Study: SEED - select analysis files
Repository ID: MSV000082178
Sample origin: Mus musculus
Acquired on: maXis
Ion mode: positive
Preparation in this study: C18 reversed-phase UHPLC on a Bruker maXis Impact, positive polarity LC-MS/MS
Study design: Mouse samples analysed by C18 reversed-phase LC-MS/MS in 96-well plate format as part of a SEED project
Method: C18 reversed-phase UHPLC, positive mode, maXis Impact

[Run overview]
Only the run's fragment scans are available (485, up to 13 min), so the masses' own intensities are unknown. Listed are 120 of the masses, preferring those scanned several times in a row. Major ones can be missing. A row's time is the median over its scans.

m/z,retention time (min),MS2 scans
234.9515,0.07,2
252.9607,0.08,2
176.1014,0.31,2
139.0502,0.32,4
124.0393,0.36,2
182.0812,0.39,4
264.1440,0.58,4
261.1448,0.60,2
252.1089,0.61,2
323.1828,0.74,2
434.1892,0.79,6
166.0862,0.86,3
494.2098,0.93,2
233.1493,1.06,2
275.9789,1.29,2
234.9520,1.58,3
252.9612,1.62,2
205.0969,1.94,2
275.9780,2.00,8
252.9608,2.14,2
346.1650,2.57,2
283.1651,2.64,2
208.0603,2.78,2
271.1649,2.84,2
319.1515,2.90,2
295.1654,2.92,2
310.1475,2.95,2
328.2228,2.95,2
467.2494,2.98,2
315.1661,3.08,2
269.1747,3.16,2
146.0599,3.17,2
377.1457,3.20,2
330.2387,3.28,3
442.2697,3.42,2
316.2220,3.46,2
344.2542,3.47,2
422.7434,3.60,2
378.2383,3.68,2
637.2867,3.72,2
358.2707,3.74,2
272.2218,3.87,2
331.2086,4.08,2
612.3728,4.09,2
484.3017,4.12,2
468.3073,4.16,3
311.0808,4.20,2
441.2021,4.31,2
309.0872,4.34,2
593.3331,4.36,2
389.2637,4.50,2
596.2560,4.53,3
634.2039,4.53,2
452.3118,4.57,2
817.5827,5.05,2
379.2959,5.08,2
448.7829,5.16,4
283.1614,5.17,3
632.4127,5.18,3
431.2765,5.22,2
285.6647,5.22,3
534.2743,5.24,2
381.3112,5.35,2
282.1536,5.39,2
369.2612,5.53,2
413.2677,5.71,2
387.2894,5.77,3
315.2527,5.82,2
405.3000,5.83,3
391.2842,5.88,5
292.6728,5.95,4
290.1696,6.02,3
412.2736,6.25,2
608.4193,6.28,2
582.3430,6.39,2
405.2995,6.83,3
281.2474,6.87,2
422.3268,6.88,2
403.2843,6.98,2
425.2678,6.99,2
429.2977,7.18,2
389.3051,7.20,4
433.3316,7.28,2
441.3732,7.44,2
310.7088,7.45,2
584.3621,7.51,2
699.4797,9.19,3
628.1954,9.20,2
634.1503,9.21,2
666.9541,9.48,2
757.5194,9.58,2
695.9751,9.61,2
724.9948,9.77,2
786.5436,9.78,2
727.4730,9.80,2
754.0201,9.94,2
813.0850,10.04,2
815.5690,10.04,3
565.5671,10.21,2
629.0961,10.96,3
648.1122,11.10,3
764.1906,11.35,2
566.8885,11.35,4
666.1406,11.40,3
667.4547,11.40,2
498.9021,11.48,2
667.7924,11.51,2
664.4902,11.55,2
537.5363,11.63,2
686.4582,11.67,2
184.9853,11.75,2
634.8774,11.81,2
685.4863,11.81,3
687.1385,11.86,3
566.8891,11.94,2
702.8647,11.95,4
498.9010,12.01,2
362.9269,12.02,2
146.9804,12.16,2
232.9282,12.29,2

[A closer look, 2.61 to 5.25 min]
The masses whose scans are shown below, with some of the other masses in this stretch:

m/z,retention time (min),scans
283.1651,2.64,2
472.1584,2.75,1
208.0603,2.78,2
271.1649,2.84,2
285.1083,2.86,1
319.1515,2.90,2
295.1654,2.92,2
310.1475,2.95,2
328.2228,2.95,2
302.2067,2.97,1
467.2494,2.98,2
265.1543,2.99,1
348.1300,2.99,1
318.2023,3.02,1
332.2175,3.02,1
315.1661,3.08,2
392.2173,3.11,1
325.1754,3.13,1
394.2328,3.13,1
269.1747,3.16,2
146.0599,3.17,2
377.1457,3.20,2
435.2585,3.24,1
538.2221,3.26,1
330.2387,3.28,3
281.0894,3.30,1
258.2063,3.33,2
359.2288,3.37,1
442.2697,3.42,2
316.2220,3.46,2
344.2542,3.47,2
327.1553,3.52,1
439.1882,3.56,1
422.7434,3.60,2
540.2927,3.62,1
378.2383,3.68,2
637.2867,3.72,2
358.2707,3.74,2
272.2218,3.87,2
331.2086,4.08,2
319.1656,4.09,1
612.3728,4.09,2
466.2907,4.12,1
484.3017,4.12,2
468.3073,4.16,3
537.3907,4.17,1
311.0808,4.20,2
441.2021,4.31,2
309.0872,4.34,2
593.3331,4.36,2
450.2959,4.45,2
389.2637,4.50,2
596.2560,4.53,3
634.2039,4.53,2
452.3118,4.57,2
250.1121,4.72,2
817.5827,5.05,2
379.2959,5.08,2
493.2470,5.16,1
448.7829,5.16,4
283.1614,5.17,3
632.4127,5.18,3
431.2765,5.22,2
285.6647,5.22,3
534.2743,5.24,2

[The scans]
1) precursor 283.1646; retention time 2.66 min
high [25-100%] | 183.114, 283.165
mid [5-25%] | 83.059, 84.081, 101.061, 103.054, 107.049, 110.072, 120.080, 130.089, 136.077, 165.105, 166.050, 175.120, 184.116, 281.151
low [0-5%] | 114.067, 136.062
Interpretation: By mass alone: 120.080 C8H10N+, 107.049 C7H7O+, 103.054 C8H7+. Often a marker: 120.080 (phenylalanine immonium); isomers are possible.

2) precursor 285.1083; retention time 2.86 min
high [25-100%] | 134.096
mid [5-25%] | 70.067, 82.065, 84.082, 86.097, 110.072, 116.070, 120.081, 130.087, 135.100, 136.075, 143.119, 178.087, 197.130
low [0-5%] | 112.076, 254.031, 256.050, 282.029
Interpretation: By mass alone: 136.075 C8H10NO+, 130.087 C6H12NO2+, 110.072 C5H8N3+, 86.097 C5H12N+, 82.065 C5H8N+. Formula candidates: C12H17N2O6+ 0.34.

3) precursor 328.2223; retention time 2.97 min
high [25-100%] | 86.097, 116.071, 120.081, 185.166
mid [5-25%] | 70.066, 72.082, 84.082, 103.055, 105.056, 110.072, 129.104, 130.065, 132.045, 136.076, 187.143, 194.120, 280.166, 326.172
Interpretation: C16H30N3O4+; most likely C16H29N3O4 as [M+H]+. No structure assigned.

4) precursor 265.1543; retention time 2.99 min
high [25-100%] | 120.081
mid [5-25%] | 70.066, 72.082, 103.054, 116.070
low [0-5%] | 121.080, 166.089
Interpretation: C14H21N2O3+; most likely C14H20N2O3 as [M+H]+. No structure assigned. Class: Carboxylic acids and derivatives. A better scan would help confirm this.
Chance of each structure for C14H20N2O3 [M+H]+: Valylphenylalanine, CC(C)C(N)C(=O)NC(Cc1ccccc1)C(=O)O (0.06) | Phenylalanylvaline, CC(C)C(NC(=O)C(N)Cc1ccccc1)C(=O)O (0.06) | none of these (0.88)

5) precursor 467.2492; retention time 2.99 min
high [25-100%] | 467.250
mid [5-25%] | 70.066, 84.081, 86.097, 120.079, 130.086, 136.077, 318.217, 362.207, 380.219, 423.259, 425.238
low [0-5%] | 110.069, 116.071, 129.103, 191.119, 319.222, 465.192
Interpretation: Losses from the precursor: C2H2O to 425.238, CO2 to 423.259. Tentative composition C22H35N4O7+. The call may need more than this one scan.

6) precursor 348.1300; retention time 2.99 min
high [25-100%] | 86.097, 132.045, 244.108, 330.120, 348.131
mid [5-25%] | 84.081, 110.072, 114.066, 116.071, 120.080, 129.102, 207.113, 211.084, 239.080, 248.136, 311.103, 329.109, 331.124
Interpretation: Losses from the precursor: H2O to 330.120. By mass alone: 129.102 C6H13N2O+, 116.071 C5H10NO2+, 114.066 C4H8N3O+, 110.072 C5H8N3+, 84.081 C5H10N+. Often a marker: 110.072 (histidine immonium), 84.081 (lysine or pipecolate immonium); isomers are possible.

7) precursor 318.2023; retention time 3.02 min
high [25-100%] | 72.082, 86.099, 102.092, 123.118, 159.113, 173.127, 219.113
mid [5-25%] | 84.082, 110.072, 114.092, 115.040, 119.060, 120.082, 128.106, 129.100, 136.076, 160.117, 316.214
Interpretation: C14H28N3O5+; most likely C14H27N3O5 as [M+H]+. No structure assigned. A better scan would help confirm this.
Chance of each structure for C14H27N3O5 [M+H]+: Ser-Val-Leu, CC(C)CC(NC(=O)C(NC(=O)C(N)CO)C(C)C)C(=O)O (0.07) | Ser-Val-Ile, CCC(C)C(NC(=O)C(NC(=O)C(N)CO)C(C)C)C(=O)O (0.05) | Ser-Leu-Val, CC(C)CC(NC(=O)C(N)CO)C(=O)NC(C(=O)O)C(C)C (0.03) | none of these (0.85)

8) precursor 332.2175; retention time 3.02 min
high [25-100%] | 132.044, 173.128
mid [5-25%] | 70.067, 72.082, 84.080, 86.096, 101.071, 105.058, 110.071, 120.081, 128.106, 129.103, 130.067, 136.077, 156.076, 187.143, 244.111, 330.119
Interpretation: C15H30N3O5+; most likely C15H29N3O5 as [M+H]+. No structure assigned.
Chance of each structure for C15H29N3O5 [M+H]+: Thr-Val-Leu, CC(C)CC(NC(=O)C(NC(=O)C(N)C(C)O)C(C)C)C(=O)O (0.12) | Thr-Val-Ile, CCC(C)C(NC(=O)C(NC(=O)C(N)C(C)O)C(C)C)C(=O)O (0.04) | Ser-Ile-Ile, CCC(C)C(NC(=O)C(NC(=O)C(N)CO)C(C)CC)C(=O)O (0.03) | none of these (0.81)

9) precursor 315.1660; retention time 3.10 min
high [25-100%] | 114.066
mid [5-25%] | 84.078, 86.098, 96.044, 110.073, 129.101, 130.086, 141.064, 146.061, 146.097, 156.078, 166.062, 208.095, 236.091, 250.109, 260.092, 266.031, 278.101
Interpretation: By mass alone: 130.086 C6H12NO2+, 114.066 C4H8N3O+, 96.044 C5H6NO+. Formula candidates: C13H23N4O5+ 0.14.

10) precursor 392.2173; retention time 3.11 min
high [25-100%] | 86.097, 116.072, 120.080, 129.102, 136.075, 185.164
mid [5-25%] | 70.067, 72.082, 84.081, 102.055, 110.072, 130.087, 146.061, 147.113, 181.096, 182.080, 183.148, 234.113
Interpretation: Tentative composition C20H30N3O5+. The call may need more than this one scan.

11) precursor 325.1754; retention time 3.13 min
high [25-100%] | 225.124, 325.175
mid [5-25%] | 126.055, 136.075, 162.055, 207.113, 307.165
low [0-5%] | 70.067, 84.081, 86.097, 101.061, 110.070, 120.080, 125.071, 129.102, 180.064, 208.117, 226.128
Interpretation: Losses from the precursor: H2O to 307.165. By mass alone: 129.102 C6H13N2O+, 126.055 C6H8NO2+, 125.071 C6H9N2O+, 84.081 C5H10N+. Formula candidates: C16H25N2O5+ 0.93. The first would be C16H24N2O5 as [M+H]+.

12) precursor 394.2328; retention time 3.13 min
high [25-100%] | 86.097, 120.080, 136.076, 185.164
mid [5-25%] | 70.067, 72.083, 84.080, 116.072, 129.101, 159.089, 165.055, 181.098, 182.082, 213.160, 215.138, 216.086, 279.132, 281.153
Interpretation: Tentatively Leu-Val-Tyr, CC(C)CC(N)C(=O)NC(C(=O)NC(Cc1ccc(O)cc1)C(=O)O)C(C)C or a related isomer (C20H31N3O5, [M+H]+). Class: Polypeptides.

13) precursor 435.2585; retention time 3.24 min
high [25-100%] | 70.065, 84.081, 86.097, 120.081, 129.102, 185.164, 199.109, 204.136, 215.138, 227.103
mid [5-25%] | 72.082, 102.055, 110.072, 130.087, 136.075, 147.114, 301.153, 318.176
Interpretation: By mass alone: 129.102 C6H13N2O+, 120.081 C8H10N+, 102.055 C4H8NO2+, 84.081 C5H10N+, 70.065 C4H8N+. Often a marker: 120.081 (phenylalanine immonium), 84.081 (lysine or pipecolate immonium), 70.065 (proline immonium); isomers are possible.

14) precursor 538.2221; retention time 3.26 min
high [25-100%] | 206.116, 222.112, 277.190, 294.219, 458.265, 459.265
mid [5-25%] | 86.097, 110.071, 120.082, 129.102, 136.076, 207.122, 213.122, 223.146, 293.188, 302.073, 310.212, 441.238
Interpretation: Losses from the precursor: SO3 to 458.265. C25H36N3O8S+; most likely C25H35N3O8S as [M+H]+. No structure assigned.

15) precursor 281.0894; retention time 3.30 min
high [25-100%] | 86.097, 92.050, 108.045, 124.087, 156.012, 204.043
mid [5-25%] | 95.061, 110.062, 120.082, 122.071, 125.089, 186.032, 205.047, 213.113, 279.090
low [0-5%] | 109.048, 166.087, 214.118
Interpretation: By mass alone: 124.087 C6H10N3+, 122.071 C6H8N3+, 95.061 C5H7N2+.

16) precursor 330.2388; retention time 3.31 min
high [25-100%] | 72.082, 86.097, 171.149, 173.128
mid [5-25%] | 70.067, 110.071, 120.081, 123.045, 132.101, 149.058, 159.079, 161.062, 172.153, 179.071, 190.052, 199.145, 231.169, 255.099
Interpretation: C16H32N3O4+; most likely C16H31N3O4 as [M+H]+. No structure assigned. A better scan would help confirm this.
Chance of each structure for C16H31N3O4 [M+H]+: Val-Val-Ile, CCC(C)C(NC(=O)C(NC(=O)C(N)C(C)C)C(C)C)C(=O)O (0.27) | Val-Val-Leu, CC(C)CC(NC(=O)C(NC(=O)C(N)C(C)C)C(C)C)C(=O)O (0.08) | none of these (0.65)

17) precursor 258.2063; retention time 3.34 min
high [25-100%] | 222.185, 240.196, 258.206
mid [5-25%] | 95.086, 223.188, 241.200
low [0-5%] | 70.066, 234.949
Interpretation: Losses from the precursor: H2O to 240.196, 2 H2O to 222.185. C14H28NO3+; most likely C14H27NO3 as [M+H]+. No structure assigned. A better scan would help confirm this.
Chance of each structure for C14H27NO3 [M+H]+: CC1NC(CCCCCCCC(=O)O)CCC1O (0.11) | none of these (0.89)

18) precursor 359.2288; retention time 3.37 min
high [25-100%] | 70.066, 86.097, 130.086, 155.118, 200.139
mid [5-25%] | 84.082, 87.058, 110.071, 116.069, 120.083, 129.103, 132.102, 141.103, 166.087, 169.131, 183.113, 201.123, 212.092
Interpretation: Tentatively Asn-Ile-Leu, CCC(C)C(NC(=O)C(N)CC(N)=O)C(=O)NC(CC(C)C)C(=O)O or a related isomer (C16H30N4O5, [M+H]+). Class: Polypeptides.

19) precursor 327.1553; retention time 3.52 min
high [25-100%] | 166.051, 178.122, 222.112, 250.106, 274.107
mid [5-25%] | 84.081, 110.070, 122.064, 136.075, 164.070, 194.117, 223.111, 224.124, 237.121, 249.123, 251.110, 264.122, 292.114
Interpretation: C15H23N2O6+; most likely C15H22N2O6 as [M+H]+. No structure assigned.

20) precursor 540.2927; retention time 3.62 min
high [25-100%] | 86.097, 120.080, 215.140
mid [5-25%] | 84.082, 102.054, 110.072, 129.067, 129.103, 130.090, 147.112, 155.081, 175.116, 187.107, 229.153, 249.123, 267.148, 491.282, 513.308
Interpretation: By mass alone: 155.081 C7H11N2O2+, 120.080 C8H10N+, 110.072 C5H8N3+. Often a marker: 120.080 (phenylalanine immonium); isomers are possible.

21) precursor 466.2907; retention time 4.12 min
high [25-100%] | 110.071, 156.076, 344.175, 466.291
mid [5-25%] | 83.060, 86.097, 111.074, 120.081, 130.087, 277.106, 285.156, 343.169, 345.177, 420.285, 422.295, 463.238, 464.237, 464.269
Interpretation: Losses from the precursor: CH2O2 to 420.285. By mass alone: 130.087 C6H12NO2+, 120.081 C8H10N+, 110.071 C5H8N3+, 83.060 C4H7N2+. Often a marker: 110.071 (histidine immonium); isomers are possible.

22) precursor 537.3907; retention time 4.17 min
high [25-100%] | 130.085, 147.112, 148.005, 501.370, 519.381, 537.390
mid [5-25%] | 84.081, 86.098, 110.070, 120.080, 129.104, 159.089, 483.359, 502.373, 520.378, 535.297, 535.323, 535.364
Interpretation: Losses from the precursor: H2O to 519.381, 2 H2O to 501.370, 3 H2O to 483.359. Tentative composition C30H53N2O6+. A better scan would help confirm this.

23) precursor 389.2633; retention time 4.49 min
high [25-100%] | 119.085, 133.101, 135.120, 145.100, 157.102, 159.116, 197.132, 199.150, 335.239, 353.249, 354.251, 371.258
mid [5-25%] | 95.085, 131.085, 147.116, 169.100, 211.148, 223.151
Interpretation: By mass alone: 159.116 C12H15+, 157.102 C12H13+, 133.101 C10H13+, 119.085 C9H11+, 95.085 C7H11+.

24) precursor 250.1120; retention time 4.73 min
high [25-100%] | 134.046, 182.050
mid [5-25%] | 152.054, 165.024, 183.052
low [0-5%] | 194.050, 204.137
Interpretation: Losses from the precursor: C5H8 to 182.050. By mass alone: 134.046 C5H4N5+. Formula candidates: C11H16N5S+ 0.67. The first would be C11H15N5S as [M+H]+.

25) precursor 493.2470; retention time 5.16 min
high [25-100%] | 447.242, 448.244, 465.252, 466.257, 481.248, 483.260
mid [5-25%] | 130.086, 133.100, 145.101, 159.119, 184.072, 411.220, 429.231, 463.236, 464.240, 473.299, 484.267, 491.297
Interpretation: Losses from the precursor: CO to 465.252, CH2O to 463.236, CH2O2 to 447.242, CH2O2 + H2O to 429.231. By mass alone: 145.101 C11H13+, 130.086 C6H12NO2+.

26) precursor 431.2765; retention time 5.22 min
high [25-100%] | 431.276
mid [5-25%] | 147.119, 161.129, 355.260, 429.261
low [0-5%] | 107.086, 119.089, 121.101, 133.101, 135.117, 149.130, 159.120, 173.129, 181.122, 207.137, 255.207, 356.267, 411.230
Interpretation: Composition C24H40NaO5+; not identified further.

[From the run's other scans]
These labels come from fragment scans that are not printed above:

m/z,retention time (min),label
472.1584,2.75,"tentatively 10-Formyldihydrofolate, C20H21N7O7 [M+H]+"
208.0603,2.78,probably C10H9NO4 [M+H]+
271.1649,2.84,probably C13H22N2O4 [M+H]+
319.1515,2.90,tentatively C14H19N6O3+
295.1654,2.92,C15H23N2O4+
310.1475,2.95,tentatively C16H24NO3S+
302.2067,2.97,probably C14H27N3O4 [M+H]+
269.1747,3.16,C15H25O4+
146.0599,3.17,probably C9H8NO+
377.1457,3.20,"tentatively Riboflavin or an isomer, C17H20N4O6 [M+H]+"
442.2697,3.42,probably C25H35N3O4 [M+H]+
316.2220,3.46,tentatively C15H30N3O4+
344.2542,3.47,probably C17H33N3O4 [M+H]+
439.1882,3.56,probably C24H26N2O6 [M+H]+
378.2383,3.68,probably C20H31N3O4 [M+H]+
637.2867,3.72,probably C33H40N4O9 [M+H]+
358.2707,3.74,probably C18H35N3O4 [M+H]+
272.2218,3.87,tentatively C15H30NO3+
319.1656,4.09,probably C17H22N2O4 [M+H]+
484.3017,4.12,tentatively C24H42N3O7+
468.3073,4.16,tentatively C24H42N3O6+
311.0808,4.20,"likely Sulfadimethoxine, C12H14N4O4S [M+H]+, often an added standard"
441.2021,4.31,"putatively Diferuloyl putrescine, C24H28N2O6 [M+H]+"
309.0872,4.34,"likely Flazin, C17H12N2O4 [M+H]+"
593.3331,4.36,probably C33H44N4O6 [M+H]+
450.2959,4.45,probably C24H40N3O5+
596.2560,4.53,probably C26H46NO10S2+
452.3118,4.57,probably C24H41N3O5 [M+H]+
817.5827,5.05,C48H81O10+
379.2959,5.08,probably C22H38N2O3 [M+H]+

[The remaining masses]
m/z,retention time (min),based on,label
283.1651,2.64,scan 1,no label
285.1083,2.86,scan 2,no label
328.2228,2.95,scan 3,probably C16H29N3O4 [M+H]+
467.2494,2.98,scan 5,tentatively C22H35N4O7+
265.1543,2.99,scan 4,probably C14H20N2O3 [M+H]+
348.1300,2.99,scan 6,no label
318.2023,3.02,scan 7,probably C14H27N3O5 [M+H]+
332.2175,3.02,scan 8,probably C15H29N3O5 [M+H]+
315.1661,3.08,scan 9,no label
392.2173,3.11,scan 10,tentatively C20H30N3O5+
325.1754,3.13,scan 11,no label
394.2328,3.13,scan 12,"tentatively Leu-Val-Tyr or an isomer, C20H31N3O5 [M+H]+"
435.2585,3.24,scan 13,no label
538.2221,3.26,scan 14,probably C25H35N3O8S [M+H]+
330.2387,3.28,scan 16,probably C16H31N3O4 [M+H]+
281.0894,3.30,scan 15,no label
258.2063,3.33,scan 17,probably C14H27NO3 [M+H]+
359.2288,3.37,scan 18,"tentatively Asn-Ile-Leu or an isomer, C16H30N4O5 [M+H]+"
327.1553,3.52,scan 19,probably C15H22N2O6 [M+H]+
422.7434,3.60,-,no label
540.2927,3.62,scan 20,no label
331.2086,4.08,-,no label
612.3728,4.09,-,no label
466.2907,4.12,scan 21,no label
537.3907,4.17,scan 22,tentatively C30H53N2O6+
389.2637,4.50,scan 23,no label
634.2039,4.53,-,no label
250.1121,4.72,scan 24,no label
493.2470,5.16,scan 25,no label
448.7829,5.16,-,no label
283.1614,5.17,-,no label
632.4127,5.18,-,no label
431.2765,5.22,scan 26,probably C24H40NaO5+
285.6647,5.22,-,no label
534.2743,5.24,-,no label